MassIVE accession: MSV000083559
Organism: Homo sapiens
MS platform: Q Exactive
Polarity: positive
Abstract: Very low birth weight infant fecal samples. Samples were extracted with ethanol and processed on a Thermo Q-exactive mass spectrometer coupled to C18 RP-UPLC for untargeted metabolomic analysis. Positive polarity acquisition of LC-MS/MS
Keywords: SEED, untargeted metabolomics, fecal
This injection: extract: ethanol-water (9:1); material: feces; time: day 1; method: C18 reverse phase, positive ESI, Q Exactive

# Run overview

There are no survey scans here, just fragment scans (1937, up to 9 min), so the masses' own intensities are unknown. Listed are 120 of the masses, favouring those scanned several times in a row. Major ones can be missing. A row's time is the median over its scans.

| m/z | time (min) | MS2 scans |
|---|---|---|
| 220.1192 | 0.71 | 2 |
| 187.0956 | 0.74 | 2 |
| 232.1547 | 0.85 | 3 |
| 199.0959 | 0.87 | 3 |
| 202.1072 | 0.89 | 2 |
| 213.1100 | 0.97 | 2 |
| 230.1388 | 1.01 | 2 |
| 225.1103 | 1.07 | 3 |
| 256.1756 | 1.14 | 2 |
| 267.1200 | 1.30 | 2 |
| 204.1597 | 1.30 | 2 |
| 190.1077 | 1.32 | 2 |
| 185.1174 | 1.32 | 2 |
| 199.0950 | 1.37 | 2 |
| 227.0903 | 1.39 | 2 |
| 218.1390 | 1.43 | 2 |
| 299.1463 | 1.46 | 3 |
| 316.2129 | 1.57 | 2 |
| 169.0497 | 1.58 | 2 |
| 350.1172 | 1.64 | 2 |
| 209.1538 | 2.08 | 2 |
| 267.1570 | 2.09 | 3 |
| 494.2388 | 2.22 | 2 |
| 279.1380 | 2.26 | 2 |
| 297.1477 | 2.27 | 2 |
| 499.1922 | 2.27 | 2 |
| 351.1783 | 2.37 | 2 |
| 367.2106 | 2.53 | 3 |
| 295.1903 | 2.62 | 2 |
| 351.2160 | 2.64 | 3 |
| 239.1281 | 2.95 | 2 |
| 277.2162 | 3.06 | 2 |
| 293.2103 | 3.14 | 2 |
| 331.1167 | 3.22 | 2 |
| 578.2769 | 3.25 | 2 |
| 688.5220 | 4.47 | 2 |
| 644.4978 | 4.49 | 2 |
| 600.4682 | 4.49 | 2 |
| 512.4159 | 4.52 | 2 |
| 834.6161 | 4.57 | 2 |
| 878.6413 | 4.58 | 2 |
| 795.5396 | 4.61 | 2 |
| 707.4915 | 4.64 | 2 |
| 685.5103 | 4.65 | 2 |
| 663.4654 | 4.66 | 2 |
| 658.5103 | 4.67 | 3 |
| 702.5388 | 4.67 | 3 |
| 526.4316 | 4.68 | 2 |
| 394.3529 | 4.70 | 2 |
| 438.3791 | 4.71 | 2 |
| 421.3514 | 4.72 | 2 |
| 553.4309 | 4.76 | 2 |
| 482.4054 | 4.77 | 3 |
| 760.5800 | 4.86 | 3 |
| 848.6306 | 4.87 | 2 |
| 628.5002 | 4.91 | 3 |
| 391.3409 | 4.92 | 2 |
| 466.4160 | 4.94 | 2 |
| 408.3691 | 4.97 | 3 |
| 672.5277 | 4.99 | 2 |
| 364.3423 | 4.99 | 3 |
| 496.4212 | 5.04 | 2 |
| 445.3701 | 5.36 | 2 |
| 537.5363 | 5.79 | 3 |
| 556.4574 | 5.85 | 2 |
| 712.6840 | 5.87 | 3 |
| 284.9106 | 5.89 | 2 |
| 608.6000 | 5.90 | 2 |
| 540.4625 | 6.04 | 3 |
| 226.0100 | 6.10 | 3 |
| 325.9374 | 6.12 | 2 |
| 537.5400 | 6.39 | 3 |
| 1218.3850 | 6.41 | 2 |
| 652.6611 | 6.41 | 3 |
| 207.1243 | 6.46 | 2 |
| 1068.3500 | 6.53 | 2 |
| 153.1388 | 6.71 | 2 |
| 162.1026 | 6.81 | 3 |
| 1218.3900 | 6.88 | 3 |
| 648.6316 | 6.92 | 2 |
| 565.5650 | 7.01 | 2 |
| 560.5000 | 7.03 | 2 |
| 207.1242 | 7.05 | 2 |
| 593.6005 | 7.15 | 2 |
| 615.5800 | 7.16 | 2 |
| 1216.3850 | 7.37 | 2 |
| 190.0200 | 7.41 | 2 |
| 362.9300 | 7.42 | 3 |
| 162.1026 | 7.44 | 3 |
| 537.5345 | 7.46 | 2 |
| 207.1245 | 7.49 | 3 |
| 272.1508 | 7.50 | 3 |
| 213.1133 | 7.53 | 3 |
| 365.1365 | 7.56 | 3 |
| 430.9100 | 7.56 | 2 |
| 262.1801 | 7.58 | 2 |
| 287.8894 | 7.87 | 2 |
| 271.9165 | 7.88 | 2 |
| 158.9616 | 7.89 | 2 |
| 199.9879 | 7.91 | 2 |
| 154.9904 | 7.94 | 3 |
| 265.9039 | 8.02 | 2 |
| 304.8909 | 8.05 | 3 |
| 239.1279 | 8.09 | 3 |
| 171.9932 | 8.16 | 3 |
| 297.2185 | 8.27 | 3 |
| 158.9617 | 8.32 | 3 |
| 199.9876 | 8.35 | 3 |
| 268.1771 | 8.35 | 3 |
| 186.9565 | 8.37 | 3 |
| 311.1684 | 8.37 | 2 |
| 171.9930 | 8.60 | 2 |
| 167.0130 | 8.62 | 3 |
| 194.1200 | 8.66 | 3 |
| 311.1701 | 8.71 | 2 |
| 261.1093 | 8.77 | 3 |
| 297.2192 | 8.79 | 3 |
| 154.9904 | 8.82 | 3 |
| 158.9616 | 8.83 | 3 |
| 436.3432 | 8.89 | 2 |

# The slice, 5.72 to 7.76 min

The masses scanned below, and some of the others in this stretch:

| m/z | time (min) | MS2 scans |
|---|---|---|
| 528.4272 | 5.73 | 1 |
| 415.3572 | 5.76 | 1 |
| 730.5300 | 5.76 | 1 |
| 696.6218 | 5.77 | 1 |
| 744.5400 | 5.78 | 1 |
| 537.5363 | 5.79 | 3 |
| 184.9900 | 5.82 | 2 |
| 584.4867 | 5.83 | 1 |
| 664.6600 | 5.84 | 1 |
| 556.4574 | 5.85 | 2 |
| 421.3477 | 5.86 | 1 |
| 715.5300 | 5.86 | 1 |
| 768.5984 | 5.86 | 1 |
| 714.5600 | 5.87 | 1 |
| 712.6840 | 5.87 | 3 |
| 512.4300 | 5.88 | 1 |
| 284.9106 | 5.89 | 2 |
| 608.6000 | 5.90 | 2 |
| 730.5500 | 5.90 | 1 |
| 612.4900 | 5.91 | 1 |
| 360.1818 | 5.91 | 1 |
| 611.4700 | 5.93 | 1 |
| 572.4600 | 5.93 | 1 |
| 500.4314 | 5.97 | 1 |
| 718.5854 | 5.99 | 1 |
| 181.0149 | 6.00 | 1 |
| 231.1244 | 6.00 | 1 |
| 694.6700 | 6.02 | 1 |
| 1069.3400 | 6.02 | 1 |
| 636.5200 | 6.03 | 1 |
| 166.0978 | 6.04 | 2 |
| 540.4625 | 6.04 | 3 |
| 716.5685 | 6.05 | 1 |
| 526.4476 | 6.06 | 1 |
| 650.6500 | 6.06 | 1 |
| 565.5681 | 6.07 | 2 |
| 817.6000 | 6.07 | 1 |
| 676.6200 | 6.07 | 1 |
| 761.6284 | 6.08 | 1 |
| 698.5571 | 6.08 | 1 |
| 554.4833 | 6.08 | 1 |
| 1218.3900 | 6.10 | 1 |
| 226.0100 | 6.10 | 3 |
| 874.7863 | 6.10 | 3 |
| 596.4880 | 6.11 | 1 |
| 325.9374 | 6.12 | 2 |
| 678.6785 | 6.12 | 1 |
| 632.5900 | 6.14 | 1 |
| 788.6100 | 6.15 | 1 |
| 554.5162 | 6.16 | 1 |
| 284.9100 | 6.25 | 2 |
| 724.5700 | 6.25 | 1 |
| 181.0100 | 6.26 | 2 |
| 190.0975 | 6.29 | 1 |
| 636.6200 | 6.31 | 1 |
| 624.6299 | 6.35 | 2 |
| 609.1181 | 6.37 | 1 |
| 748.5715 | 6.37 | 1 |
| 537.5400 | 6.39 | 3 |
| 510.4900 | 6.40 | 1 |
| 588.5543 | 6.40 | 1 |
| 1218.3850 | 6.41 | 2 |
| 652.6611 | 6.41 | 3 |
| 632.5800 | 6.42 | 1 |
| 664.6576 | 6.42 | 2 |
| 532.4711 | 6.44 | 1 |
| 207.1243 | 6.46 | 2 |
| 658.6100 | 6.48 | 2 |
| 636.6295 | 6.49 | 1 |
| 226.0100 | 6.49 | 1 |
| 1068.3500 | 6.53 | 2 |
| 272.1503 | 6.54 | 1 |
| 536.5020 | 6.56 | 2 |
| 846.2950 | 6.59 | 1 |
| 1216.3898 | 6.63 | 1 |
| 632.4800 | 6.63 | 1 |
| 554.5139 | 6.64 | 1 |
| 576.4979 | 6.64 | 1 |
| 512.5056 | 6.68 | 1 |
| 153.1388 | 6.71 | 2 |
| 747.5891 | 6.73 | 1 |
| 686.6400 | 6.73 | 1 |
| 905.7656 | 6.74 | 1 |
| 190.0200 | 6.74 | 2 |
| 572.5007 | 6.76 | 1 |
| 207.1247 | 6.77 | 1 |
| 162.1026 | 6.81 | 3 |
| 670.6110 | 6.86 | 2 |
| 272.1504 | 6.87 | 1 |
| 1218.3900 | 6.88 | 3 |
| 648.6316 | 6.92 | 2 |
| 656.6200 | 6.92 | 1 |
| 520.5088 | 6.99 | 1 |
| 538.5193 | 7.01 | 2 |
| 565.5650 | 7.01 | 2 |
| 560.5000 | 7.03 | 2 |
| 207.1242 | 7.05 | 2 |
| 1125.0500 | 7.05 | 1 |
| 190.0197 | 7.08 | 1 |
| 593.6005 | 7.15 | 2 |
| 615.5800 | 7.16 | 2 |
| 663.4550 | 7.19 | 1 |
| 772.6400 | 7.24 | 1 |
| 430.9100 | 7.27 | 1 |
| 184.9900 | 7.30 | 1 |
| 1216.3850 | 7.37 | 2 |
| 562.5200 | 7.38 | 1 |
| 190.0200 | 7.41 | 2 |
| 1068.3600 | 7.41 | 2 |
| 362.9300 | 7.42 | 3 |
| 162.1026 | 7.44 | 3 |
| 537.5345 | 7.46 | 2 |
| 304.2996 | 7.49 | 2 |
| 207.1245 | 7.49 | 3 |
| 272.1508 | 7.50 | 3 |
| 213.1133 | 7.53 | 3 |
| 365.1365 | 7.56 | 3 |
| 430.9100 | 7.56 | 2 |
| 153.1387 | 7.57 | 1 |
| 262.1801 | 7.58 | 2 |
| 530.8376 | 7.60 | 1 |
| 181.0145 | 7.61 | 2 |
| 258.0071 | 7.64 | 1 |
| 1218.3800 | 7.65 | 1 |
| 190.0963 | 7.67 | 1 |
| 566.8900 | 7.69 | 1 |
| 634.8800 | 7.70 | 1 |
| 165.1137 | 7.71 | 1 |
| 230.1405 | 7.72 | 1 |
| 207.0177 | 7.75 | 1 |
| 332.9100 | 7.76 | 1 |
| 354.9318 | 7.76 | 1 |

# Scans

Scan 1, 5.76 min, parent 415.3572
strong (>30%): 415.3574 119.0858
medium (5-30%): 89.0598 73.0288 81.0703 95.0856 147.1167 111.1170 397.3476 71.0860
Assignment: Ion formula C28H47O2+; adduct and structure open. Likely class: Steroids and steroid derivatives.
Peaks: m/z 71.0860 C5H11+ | m/z 73.0288 C3H5O2+ | m/z 81.0703 C6H9+ | m/z 95.0856 C7H11+ | m/z 111.1170 C8H15+ | m/z 119.0858 C9H11+ | m/z 147.1167 C11H15+ | m/z 397.3476 C28H45O+ (loss of H2O) | m/z 415.3574 C28H47O2+ precursor

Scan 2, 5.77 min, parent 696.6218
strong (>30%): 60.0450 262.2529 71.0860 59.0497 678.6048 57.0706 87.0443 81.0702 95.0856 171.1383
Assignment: Low-mass fragments fit 95.0856 C7H11+, 87.0443 C4H7O2+, 81.0702 C6H9+, 71.0860 C5H11+, 60.0450 C2H6NO+, 59.0497 C3H7O+, 57.0706 C4H9+. Formula: undetermined. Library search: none.

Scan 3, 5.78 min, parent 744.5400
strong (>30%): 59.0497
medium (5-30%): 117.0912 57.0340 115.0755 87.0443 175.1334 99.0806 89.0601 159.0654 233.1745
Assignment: Low-mass fragments fit 89.0601 C4H9O2+, 87.0443 C4H7O2+, 59.0497 C3H7O+, 57.0340 C3H5O+. Tentative formulas, best first: C44H74NO8+, score 0.28. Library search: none.

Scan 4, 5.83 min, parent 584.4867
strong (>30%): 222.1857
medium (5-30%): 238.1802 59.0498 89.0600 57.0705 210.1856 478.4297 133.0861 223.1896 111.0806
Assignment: Low-mass fragments fit 89.0600 C4H9O2+, 59.0498 C3H7O+, 57.0705 C4H9+. Formula: undetermined. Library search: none.

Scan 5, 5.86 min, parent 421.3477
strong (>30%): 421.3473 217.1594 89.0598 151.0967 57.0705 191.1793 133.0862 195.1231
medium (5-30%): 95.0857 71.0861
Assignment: Ion formula C30H45O+; adduct and structure open. This scan alone may not settle the call.
Peaks: m/z 57.0705 C4H9+ | m/z 71.0861 C5H11+ | m/z 95.0857 C7H11+ | m/z 191.1793 C14H23+ | m/z 217.1594 C15H21O+ | m/z 421.3473 C30H45O+ precursor

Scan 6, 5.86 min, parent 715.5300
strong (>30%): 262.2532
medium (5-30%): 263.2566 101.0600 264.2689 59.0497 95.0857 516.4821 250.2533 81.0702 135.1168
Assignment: Low-mass fragments fit 135.1168 C10H15+, 95.0857 C7H11+, 81.0702 C6H9+, 59.0497 C3H7O+. Formula: undetermined. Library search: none.

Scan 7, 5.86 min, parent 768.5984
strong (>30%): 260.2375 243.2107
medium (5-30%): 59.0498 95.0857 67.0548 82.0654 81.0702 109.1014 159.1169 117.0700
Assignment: Tentatively the lipid HexCer 38:3;O3 (C44H81NO9, [M+H]+).
Peaks: m/z 59.0498 C3H7O+ | m/z 67.0548 C5H7+ | m/z 81.0702 C6H9+ | m/z 82.0654 C5H8N+ | m/z 95.0857 C7H11+ | m/z 109.1014 C8H13+ | m/z 117.0700 C9H9+ | m/z 159.1169 C12H15+ | m/z 243.2107 C18H27+ | m/z 260.2375 C18H30N+

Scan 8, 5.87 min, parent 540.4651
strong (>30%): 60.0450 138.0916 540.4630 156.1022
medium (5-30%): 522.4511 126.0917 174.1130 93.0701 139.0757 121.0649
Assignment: Tentative composition C32H62NO5+. This ion alone may not settle the call.
Peaks: m/z 93.0701 C7H9+ | m/z 121.0649 C8H9O+ | m/z 139.0757 C8H11O2+ | m/z 156.1022 C8H14NO2+ | m/z 174.1130 C8H16NO3+ | m/z 522.4511 C32H60NO4+ (loss of H2O) | m/z 540.4630 C32H62NO5+ precursor

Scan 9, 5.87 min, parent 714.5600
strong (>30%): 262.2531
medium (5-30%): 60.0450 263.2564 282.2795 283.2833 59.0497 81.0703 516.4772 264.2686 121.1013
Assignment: Low-mass fragments fit 121.1013 C9H13+, 81.0703 C6H9+, 60.0450 C2H6NO+, 59.0497 C3H7O+. Formula: undetermined. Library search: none.

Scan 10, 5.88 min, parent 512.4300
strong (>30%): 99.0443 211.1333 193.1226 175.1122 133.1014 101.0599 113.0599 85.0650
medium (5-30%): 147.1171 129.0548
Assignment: Likely formula C30H54O5 ([M+NH4]+, ion C30H58NO5+).
Peaks: m/z 85.0650 C5H9O+ | m/z 99.0443 C5H7O2+ | m/z 101.0599 C5H9O2+ | m/z 113.0599 C6H9O2+ | m/z 129.0548 C6H9O3+ | m/z 133.1014 C10H13+ | m/z 147.1171 C11H15+ | m/z 175.1122 C12H15O+ | m/z 193.1226 C12H17O2+ | m/z 211.1333 C12H19O3+

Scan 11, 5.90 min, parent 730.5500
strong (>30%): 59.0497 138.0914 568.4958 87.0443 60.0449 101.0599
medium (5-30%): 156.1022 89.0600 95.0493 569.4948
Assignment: Mass differences fit C6H10O5 to 568.4958. Low-mass fragments fit 89.0600 C4H9O2+, 87.0443 C4H7O2+, 60.0449 C2H6NO+, 59.0497 C3H7O+. Often a marker: 89.0600 (polyethylene glycol unit); isomers are possible. Tentative formulas, best first: C40H76NO10+, score 0.19. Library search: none.

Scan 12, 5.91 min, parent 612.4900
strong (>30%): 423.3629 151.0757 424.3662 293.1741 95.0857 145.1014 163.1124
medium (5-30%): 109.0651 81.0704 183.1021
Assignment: Low-mass fragments fit 163.1124 C11H15O+, 145.1014 C11H13+, 95.0857 C7H11+, 81.0704 C6H9+. Formula: undetermined. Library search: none.

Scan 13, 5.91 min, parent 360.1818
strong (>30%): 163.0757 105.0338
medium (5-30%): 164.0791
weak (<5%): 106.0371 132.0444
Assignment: Tentatively Di(propylene glycol) dibenzoate, CC(COCC(C)OC(=O)c1ccccc1)OC(=O)c1ccccc1 (C20H22O5, [M+NH4]+).
Peaks: m/z 105.0338 C7H5O+ | m/z 163.0757 C10H11O2+
Ranked candidates for C20H22O5 [M+NH4]+: Di(propylene glycol) dibenzoate, CC(COCC(C)OC(=O)c1ccccc1)OC(=O)c1ccccc1: 63% | 2-(2-benzoyloxypropoxy)propyl benzoate, CC(COC(=O)c1ccccc1)OCC(C)OC(=O)c1ccccc1: 14% | 2-(1-benzoyloxypropan-2-yloxy)propyl benzoate, CC(COC(=O)c1ccccc1)OC(C)COC(=O)c1ccccc1: 6% | 3-(3-benzoyloxypropoxy)propyl benzoate, O=C(OCCCOCCCOC(=O)c1ccccc1)c1ccccc1: 4% | none of these: 13%

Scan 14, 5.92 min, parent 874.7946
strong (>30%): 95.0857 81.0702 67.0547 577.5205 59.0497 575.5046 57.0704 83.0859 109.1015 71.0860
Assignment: Low-mass fragments fit 109.1015 C8H13+, 95.0857 C7H11+, 83.0859 C6H11+, 81.0702 C6H9+, 71.0860 C5H11+, 67.0547 C5H7+, 59.0497 C3H7O+, 57.0704 C4H9+. Formula: undetermined. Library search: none.

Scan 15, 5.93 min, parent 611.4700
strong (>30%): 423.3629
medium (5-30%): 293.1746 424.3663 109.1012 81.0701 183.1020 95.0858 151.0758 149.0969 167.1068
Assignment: Low-mass fragments fit 149.0969 C10H13O+, 109.1012 C8H13+, 95.0858 C7H11+, 81.0701 C6H9+. Formula: undetermined. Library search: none.

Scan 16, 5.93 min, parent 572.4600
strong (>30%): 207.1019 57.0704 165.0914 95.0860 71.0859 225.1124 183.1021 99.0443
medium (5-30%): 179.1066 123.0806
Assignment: Low-mass fragments fit 95.0860 C7H11+, 71.0859 C5H11+, 57.0704 C4H9+. Formula: undetermined. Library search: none.

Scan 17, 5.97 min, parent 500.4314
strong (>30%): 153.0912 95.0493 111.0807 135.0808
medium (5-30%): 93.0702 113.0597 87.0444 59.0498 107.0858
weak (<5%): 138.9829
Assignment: Tentative formulas, best first: C29H58NO5+, score 0.85. If C29H58NO5+: fragment formulas: 153.0912 C9H13O2+, 135.0808 C9H11O+, 113.0597 C6H9O2+, 111.0807 C7H11O+, 107.0858 C8H11+, 95.0493 C6H7O+, 93.0702 C7H9+, 87.0444 C4H7O2+, 59.0498 C3H7O+. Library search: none.

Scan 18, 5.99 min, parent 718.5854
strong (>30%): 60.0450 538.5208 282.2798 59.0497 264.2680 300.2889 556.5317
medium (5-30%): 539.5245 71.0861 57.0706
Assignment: Likely formula C40H79NO9 ([M+H]+, ion C40H80NO9+). This scan alone may not settle the call.
Peaks: m/z 57.0706 C4H9+ | m/z 59.0497 C3H7O+ | m/z 60.0450 C2H6NO+ | m/z 71.0861 C5H11+ | m/z 264.2680 C18H34N+ | m/z 282.2798 C18H36NO+ | m/z 300.2889 C18H38NO2+ | m/z 538.5208 C34H68NO3+ | m/z 556.5317 C34H70NO4+

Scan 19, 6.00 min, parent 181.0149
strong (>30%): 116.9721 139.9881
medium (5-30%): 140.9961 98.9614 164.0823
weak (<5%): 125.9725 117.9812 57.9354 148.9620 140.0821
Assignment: Likely inorganic or metal-containing ion.

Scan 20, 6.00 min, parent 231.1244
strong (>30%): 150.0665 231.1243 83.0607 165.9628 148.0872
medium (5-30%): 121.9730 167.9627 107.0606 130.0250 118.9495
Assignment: Likely formula C12H14N4O ([M+H]+, ion C12H15N4O+). This scan alone may not settle the call.
Peaks: m/z 83.0607 C4H7N2+ | m/z 107.0606 C6H7N2+ | m/z 148.0872 C8H10N3+ (loss of C4H5NO) | m/z 150.0665 C7H8N3O+ (loss of C5H7N) | m/z 231.1243 C12H15N4O+ precursor

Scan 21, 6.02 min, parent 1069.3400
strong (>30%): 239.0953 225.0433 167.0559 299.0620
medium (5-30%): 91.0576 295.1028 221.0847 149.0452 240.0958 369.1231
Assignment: Likely siloxane background ion.

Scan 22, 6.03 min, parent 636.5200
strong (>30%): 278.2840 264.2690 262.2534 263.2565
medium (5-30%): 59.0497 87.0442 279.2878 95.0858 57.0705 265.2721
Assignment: Tentative composition C38H70NO6+.
Peaks: m/z 57.0705 C4H9+ | m/z 59.0497 C3H7O+ | m/z 87.0442 C4H7O2+ | m/z 95.0858 C7H11+ | m/z 262.2534 C18H32N+ | m/z 264.2690 C18H34N+ | m/z 278.2840 C19H36N+
Ranked candidates for C38H69NO6 [M+H]+: CCCCCCCCCCCCCC=CC(O)C(CO)NC(=O)CCCCCCC1C(O)CC(=O)C1C=CC(O)CCCCC: 10% | none of these: 90%

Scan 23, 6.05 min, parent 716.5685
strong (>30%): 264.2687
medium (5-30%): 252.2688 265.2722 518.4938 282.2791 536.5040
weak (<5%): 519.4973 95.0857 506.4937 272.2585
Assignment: Likely the lipid HexCer 34:1;O3 (C40H77NO9, [M+H]+).
Peaks: m/z 252.2688 C17H34N+ | m/z 264.2687 C18H34N+ | m/z 282.2791 C18H36NO+ | m/z 518.4938 C34H64NO2+ | m/z 536.5040 C34H66NO3+

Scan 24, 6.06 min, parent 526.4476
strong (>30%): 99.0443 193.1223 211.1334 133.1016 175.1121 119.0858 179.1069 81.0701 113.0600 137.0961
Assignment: Low-mass fragments fit 133.1016 C10H13+, 119.0858 C9H11+, 81.0701 C6H9+. Formula: undetermined. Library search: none.

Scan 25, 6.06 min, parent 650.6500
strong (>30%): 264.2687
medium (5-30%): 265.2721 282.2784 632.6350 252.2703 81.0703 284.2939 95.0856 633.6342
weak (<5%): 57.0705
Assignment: Tentatively the lipid Cer 42:1;O2 (C42H83NO3, [M+H]+).
Peaks: m/z 57.0705 C4H9+ | m/z 81.0703 C6H9+ | m/z 95.0856 C7H11+ | m/z 252.2703 C17H34N+ | m/z 264.2687 C18H34N+ | m/z 282.2784 C18H36NO+ | m/z 284.2939 C18H38NO+ | m/z 632.6350 C42H82NO2+ (loss of H2O)

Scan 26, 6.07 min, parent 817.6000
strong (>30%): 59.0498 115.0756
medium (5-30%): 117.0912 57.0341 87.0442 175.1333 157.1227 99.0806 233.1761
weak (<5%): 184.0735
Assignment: Low-mass fragments fit 87.0442 C4H7O2+, 59.0498 C3H7O+, 57.0341 C3H5O+. Formula: undetermined. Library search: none.

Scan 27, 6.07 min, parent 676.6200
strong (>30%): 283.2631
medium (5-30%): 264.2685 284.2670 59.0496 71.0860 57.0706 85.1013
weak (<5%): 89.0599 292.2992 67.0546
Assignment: Low-mass fragments fit 85.1013 C6H13+, 71.0860 C5H11+, 59.0496 C3H7O+, 57.0706 C4H9+. Tentative formulas, best first: C43H82NO4+, score 0.18. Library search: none.

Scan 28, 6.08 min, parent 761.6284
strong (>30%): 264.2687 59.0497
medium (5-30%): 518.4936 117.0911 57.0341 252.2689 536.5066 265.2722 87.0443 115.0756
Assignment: Tentatively the lipid HexCer 36:1;O3 (C42H81NO9, [M+NH4]+).
Peaks: m/z 57.0341 C3H5O+ | m/z 59.0497 C3H7O+ | m/z 87.0443 C4H7O2+ | m/z 115.0756 C6H11O2+ | m/z 117.0911 C6H13O2+ | m/z 252.2689 C17H34N+ | m/z 264.2687 C18H34N+ | m/z 536.5066 C34H66NO3+

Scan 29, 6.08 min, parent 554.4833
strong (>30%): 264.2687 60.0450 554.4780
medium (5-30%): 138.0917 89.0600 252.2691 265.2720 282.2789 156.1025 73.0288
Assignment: Low-mass fragments fit 156.1025 C8H14NO2+, 89.0600 C4H9O2+, 73.0288 C3H5O2+, 60.0450 C2H6NO+. Often a marker: 89.0600 (polyethylene glycol unit); isomers are possible. Formula: undetermined. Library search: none.

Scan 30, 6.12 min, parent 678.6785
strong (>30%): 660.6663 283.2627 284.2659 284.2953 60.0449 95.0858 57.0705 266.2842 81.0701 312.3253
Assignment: Likely the lipid Cer 44:1;O2 (C44H87NO3, [M+H]+).
Peaks: m/z 57.0705 C4H9+ | m/z 60.0449 C2H6NO+ | m/z 81.0701 C6H9+ | m/z 95.0858 C7H11+ | m/z 266.2842 C18H36N+ | m/z 283.2627 C18H35O2+ | m/z 284.2953 C18H38NO+ | m/z 312.3253 C20H42NO+ | m/z 660.6663 C44H86NO2+ (loss of H2O)

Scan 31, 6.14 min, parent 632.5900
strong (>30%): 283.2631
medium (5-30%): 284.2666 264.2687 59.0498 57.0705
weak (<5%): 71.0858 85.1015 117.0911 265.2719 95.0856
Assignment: Low-mass fragments fit 59.0498 C3H7O+, 57.0705 C4H9+. Formula: undetermined. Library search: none.

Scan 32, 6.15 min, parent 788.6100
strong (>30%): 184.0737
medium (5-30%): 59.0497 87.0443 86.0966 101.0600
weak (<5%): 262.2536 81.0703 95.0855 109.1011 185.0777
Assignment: Low-mass fragments fit 87.0443 C4H7O2+, 86.0966 C5H12N+, 59.0497 C3H7O+. Formula: undetermined. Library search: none.

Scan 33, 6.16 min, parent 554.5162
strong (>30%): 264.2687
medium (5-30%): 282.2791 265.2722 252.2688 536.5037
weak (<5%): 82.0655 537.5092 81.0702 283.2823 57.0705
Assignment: Likely the lipid Cer 34:1;O3 (C34H67NO4, [M+H]+).
Peaks: m/z 82.0655 C5H8N+ | m/z 252.2688 C17H34N+ | m/z 264.2687 C18H34N+ | m/z 282.2791 C18H36NO+ | m/z 536.5037 C34H66NO3+ (loss of H2O)

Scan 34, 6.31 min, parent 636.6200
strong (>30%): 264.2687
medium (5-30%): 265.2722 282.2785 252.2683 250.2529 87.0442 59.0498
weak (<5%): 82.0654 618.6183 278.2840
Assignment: Low-mass fragments fit 87.0442 C4H7O2+, 59.0498 C3H7O+. Formula: undetermined. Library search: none.

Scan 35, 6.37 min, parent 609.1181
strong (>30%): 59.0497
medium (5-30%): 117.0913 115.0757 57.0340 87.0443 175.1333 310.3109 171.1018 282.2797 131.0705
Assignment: Low-mass fragments fit 87.0443 C4H7O2+, 59.0497 C3H7O+, 57.0340 C3H5O+. Formula: undetermined. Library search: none.

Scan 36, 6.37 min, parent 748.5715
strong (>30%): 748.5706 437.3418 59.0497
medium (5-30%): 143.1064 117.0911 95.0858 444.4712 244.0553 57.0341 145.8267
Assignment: Ion formula C42H79NNaO8+; adduct and structure open. Likely class: Sphingolipids. This ion alone may not settle the call.
Peaks: m/z 57.0341 C3H5O+ | m/z 59.0497 C3H7O+ | m/z 95.0858 C7H11+ | m/z 117.0911 C6H13O2+ | m/z 143.1064 C8H15O2+ | m/z 748.5706 C42H79NNaO8+ precursor

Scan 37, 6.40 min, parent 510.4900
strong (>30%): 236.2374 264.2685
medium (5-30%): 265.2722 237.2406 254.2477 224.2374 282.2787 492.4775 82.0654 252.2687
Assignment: Lipid: Cer 32:1;O2 (C32H63NO3, [M+H]+).
Peaks: m/z 82.0654 C5H8N+ | m/z 224.2374 C15H30N+ | m/z 236.2374 C16H30N+ | m/z 252.2687 C17H34N+ | m/z 254.2477 C16H32NO+ | m/z 264.2685 C18H34N+ | m/z 282.2787 C18H36NO+ | m/z 492.4775 C32H62NO2+ (loss of H2O)

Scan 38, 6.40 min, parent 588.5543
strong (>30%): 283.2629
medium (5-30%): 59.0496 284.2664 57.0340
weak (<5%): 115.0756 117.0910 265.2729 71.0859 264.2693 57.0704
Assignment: Likely formula C35H70O5 ([M+NH4]+, ion C35H74NO5+). This scan alone may not settle the call.
Peaks: m/z 57.0340 C3H5O+ | m/z 59.0496 C3H7O+ | m/z 71.0859 C5H11+ | m/z 115.0756 C6H11O2+ | m/z 117.0910 C6H13O2+ | m/z 264.2693 C18H34N+ | m/z 283.2629 C18H35O2+
Ranked candidates for C35H70O5 [M+NH4]+: 2-[2-(2-tridecoxyethoxy)ethoxy]ethyl hexadecanoate, CCCCCCCCCCCCCCCC(=O)OCCOCCOCCOCCCCCCCCCCCCC: 41% | none of these: 59%

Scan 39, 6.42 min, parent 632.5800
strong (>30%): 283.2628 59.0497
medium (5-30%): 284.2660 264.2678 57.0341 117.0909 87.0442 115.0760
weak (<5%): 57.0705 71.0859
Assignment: Tentative composition C37H78NO6+.
Peaks: m/z 57.0341 C3H5O+ | m/z 59.0497 C3H7O+ | m/z 87.0442 C4H7O2+ | m/z 115.0760 C6H11O2+ | m/z 117.0909 C6H13O2+ | m/z 264.2678 C18H34N+ | m/z 283.2628 C18H35O2+
Ranked candidates for C37H74O6 [M+NH4]+: CCCCCCCCCCCCCCCC(=O)OCCOCCOCCOCCOCCCCCCCCCCCCC: 27% | none of these: 73%

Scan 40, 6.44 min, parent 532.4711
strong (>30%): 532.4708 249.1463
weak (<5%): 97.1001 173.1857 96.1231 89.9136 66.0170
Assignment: Appears at about the same time as scan 37, and together they fit one molecule, C32H63NO3, as [M+H]+ there and [M+Na]+ here. Tentatively the lipid Cer 32:1;O2 (C32H63NO3, [M+Na]+). This ion alone may not settle the call.
Peaks: m/z 249.1463 C13H22NaO3+ | m/z 532.4708 C32H63NNaO3+ precursor

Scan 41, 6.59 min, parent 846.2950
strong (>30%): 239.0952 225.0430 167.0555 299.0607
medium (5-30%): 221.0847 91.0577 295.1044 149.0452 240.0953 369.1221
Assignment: Likely siloxane background ion.

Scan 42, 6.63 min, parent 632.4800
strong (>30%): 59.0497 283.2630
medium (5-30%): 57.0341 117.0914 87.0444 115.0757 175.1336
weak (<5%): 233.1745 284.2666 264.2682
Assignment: Low-mass fragments fit 117.0914 C6H13O2+, 87.0444 C4H7O2+, 59.0497 C3H7O+, 57.0341 C3H5O+. Formula: undetermined. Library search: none.

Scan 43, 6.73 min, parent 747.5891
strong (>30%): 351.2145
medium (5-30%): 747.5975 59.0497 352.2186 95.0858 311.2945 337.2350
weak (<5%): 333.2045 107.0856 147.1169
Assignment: Low-mass fragments fit 95.0858 C7H11+, 59.0497 C3H7O+. Formula: undetermined. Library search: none.

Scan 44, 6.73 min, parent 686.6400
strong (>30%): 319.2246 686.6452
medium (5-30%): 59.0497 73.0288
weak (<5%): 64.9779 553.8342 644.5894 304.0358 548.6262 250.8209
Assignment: Low-mass fragments fit 73.0288 C3H5O2+, 59.0497 C3H7O+. Formula: undetermined. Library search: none.

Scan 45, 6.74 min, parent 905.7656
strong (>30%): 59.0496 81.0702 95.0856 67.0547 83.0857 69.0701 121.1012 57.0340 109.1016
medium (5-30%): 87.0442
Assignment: Low-mass fragments fit 121.1012 C9H13+, 109.1016 C8H13+, 95.0856 C7H11+, 87.0442 C4H7O2+, 83.0857 C6H11+, 81.0702 C6H9+, 69.0701 C5H9+, 67.0547 C5H7+, 59.0496 C3H7O+, 57.0340 C3H5O+. Formula: undetermined. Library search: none.

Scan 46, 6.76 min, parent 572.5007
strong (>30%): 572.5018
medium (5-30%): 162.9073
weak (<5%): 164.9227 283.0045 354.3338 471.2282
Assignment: Ion formula C35H67NNaO3+; adduct and structure open. This ion alone may not settle the call.

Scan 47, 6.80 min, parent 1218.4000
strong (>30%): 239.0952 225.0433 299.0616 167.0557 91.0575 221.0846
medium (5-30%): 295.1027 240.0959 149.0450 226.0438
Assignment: Likely siloxane background ion.

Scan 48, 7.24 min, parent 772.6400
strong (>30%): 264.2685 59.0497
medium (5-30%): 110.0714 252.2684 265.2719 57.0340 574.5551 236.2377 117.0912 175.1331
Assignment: Low-mass fragments fit 59.0497 C3H7O+, 57.0340 C3H5O+. Formula: undetermined. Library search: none.

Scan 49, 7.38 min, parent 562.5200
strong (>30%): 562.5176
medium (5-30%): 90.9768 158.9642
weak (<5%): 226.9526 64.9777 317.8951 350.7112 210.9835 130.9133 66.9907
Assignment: Likely inorganic or metal-containing ion.

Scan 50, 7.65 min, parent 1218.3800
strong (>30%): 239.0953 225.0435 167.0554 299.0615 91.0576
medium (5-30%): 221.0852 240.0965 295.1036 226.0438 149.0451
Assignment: Likely siloxane background ion.

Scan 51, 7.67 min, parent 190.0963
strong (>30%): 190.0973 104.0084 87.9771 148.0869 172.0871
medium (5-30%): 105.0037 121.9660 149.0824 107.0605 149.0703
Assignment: Ion formula C10H12N3O+; adduct and structure open. Possibly formed in the source.

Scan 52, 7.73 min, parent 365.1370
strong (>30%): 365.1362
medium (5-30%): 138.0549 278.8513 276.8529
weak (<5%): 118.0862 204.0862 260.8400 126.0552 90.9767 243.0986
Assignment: Tentative composition C20H22NaO5+. This ion alone may not settle the call.

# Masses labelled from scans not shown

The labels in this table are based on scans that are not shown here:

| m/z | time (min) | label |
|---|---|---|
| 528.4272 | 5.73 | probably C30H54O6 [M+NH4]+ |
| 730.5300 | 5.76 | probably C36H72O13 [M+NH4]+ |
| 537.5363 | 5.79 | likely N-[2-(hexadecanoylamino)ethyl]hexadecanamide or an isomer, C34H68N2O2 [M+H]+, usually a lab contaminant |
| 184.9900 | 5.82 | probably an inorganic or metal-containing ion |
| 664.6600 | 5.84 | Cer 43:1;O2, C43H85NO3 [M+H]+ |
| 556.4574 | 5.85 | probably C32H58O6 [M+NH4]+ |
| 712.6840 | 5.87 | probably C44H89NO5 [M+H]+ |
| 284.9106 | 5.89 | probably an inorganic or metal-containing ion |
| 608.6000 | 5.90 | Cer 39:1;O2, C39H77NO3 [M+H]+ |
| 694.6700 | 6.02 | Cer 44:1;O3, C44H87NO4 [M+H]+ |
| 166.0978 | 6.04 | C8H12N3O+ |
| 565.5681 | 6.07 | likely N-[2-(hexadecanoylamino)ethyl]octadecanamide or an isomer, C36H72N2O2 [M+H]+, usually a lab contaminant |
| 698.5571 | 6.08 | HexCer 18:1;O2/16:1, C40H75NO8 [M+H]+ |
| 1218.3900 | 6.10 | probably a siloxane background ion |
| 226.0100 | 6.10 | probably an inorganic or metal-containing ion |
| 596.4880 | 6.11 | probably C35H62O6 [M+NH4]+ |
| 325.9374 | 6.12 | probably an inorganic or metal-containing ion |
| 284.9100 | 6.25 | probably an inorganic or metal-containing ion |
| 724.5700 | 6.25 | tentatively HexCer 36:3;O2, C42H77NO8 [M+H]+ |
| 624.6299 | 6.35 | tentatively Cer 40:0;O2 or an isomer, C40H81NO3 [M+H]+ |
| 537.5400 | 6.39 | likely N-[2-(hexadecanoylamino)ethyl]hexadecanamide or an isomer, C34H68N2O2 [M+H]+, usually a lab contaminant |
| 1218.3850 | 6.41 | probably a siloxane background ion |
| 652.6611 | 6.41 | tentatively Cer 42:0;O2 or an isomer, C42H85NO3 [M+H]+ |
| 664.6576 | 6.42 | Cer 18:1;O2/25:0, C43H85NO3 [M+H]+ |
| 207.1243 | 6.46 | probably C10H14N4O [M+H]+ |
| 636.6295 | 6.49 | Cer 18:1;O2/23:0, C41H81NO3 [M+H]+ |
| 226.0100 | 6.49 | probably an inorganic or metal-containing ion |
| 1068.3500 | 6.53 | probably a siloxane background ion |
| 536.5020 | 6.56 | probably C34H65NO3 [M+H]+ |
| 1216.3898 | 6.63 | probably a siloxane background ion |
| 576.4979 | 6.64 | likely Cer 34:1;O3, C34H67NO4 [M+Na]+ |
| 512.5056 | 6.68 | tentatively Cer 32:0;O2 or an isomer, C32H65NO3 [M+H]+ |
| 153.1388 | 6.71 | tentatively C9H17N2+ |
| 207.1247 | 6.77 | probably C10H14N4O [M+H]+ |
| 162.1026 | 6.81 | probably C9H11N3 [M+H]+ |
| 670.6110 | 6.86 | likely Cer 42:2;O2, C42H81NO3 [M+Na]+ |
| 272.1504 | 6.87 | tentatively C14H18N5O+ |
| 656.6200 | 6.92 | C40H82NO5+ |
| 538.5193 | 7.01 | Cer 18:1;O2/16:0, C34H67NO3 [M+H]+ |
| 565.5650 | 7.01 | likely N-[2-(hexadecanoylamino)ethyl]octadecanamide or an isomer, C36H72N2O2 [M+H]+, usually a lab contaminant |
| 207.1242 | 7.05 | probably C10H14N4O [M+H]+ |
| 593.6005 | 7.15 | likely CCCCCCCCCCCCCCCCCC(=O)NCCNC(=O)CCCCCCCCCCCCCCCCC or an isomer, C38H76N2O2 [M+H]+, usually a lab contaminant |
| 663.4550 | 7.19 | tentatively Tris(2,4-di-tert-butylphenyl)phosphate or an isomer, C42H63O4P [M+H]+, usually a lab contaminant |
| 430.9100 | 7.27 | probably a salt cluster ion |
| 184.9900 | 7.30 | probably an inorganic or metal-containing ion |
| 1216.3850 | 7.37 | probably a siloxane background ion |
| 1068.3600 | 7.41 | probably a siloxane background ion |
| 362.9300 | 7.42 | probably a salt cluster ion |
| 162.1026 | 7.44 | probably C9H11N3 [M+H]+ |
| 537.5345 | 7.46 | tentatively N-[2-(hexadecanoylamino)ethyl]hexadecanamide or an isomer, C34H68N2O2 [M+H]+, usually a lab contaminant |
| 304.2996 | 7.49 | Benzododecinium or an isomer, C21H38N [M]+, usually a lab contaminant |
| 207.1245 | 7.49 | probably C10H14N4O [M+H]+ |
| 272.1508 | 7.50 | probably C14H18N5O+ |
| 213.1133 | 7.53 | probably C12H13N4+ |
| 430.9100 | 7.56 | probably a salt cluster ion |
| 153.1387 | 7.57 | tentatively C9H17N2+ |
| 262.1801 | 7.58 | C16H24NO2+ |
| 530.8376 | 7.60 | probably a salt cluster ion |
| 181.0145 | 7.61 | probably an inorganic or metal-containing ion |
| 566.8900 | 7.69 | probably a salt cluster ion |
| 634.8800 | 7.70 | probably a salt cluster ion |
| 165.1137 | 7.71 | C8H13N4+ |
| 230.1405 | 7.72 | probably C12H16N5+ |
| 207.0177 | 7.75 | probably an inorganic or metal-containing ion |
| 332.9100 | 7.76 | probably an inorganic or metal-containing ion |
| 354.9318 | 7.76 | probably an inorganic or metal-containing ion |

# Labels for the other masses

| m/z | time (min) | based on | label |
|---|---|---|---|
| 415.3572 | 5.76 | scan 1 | C28H47O2+ |
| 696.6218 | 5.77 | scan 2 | not assigned |
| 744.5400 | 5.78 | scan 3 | not assigned |
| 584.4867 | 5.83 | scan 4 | not assigned |
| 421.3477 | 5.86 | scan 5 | probably C30H45O+ |
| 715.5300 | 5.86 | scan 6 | not assigned |
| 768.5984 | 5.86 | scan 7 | tentatively HexCer 38:3;O3, C44H81NO9 [M+H]+ |
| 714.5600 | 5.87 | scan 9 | not assigned |
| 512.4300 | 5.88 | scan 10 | probably C30H54O5 [M+NH4]+ |
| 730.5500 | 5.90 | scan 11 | not assigned |
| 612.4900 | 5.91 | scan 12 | not assigned |
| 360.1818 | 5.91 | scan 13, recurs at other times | tentatively Di(propylene glycol) dibenzoate, C20H22O5 [M+NH4]+, usually a lab contaminant (perhaps background, or a peak's tail) |
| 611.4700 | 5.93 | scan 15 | not assigned |
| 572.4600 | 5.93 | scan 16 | not assigned |
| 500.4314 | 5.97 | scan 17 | not assigned |
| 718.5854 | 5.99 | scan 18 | probably C40H79NO9 [M+H]+ |
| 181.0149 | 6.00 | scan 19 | probably an inorganic or metal-containing ion |
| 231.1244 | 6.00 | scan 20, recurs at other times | probably C12H14N4O [M+H]+ (perhaps background, or a peak's tail) |
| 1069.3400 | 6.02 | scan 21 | probably a siloxane background ion |
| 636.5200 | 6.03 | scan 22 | tentatively C38H70NO6+ |
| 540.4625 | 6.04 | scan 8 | tentatively C32H62NO5+ |
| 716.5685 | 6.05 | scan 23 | likely HexCer 34:1;O3, C40H77NO9 [M+H]+ |
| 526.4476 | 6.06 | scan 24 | not assigned |
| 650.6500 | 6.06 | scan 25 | tentatively Cer 42:1;O2, C42H83NO3 [M+H]+ |
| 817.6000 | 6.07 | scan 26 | not assigned |
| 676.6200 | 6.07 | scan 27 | not assigned |
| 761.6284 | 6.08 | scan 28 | tentatively HexCer 36:1;O3, C42H81NO9 [M+NH4]+ |
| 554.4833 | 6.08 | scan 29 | not assigned |
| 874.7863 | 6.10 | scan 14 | not assigned |
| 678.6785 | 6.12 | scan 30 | likely Cer 44:1;O2, C44H87NO3 [M+H]+ |
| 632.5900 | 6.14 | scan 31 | not assigned |
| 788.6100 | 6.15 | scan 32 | not assigned |
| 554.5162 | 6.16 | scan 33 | likely Cer 34:1;O3, C34H67NO4 [M+H]+ |
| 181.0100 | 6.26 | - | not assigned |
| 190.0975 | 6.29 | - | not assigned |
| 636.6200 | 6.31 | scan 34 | not assigned |
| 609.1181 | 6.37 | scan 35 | not assigned |
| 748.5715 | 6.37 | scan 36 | probably C42H79NNaO8+ |
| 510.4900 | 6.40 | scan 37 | Cer 32:1;O2, C32H63NO3 [M+H]+ |
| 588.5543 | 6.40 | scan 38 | probably C35H70O5 [M+NH4]+ |
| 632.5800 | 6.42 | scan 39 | tentatively C37H78NO6+ |
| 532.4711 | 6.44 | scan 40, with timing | probably [M+Na]+ of the molecule that gives 510.4900 (Cer 32:1;O2) |
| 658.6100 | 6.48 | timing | probably [M+Na]+ of the molecule that gives 636.6295 (Cer 18:1;O2/23:0) |
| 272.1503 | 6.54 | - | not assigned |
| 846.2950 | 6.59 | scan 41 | probably a siloxane background ion |
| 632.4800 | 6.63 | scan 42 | not assigned |
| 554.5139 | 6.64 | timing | probably [M+H]+ of the molecule that gives 576.4979 (likely Cer 34:1;O3) |
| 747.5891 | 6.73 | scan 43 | not assigned |
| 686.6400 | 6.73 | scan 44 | not assigned |
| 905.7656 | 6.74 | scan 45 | not assigned |
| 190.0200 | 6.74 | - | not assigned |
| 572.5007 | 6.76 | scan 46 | probably C35H67NNaO3+ |
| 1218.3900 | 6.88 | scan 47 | probably a siloxane background ion |
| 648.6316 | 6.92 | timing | probably [M+H]+ of the molecule that gives 670.6110 (likely Cer 42:2;O2) |
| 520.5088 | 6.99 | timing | probably [M+H-H2O]+ of the molecule that gives 538.5193 (Cer 18:1;O2/16:0) |
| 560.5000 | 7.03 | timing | probably [M+Na]+ of the molecule that gives 538.5193 (Cer 18:1;O2/16:0) |
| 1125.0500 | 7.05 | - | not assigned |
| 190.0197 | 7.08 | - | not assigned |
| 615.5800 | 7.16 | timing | probably [M+Na]+ of the molecule that gives 593.6005 (C38H76N2O2), usually a lab contaminant |
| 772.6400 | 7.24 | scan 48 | not assigned |
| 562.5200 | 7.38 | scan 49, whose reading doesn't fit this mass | not assigned |
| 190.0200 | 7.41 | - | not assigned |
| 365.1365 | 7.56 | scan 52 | tentatively C20H22NaO5+ |
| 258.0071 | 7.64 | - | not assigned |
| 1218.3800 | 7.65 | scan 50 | probably a siloxane background ion |
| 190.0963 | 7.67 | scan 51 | probably C10H12N3O+ |

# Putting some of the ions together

- At 6.40 min, 2 masses probably come from one molecule, Cer 32:1;O2 (C32H63NO3): 510.4900 [M+H]+ and 532.4711 [M+Na]+.
- At 6.49 min, 2 masses probably come from one molecule, Cer 18:1;O2/23:0 (C41H81NO3): 636.6295 [M+H]+ and 658.6100 [M+Na]+.
- At 6.64 min, 2 masses probably come from one molecule, likely Cer 34:1;O3 (C34H67NO4): 576.4979 [M+Na]+ and 554.5139 [M+H]+.
- At 6.86 min, 2 masses probably come from one molecule, likely Cer 42:2;O2 (C42H81NO3): 670.6110 [M+Na]+ and 648.6316 [M+H]+.
- At 7.01 min, 3 masses probably come from one molecule, Cer 18:1;O2/16:0 (C34H67NO3): 538.5193 [M+H]+, 560.5000 [M+Na]+ and 520.5088 [M+H-H2O]+.
- At 7.15 min, 2 masses probably come from one molecule, likely CCCCCCCCCCCCCCCCCC(=O)NCCNC(=O)CCCCCCCCCCCCCCCCC or an isomer (C38H76N2O2), usually a lab contaminant: 593.6005 [M+H]+ and 615.5800 [M+Na]+.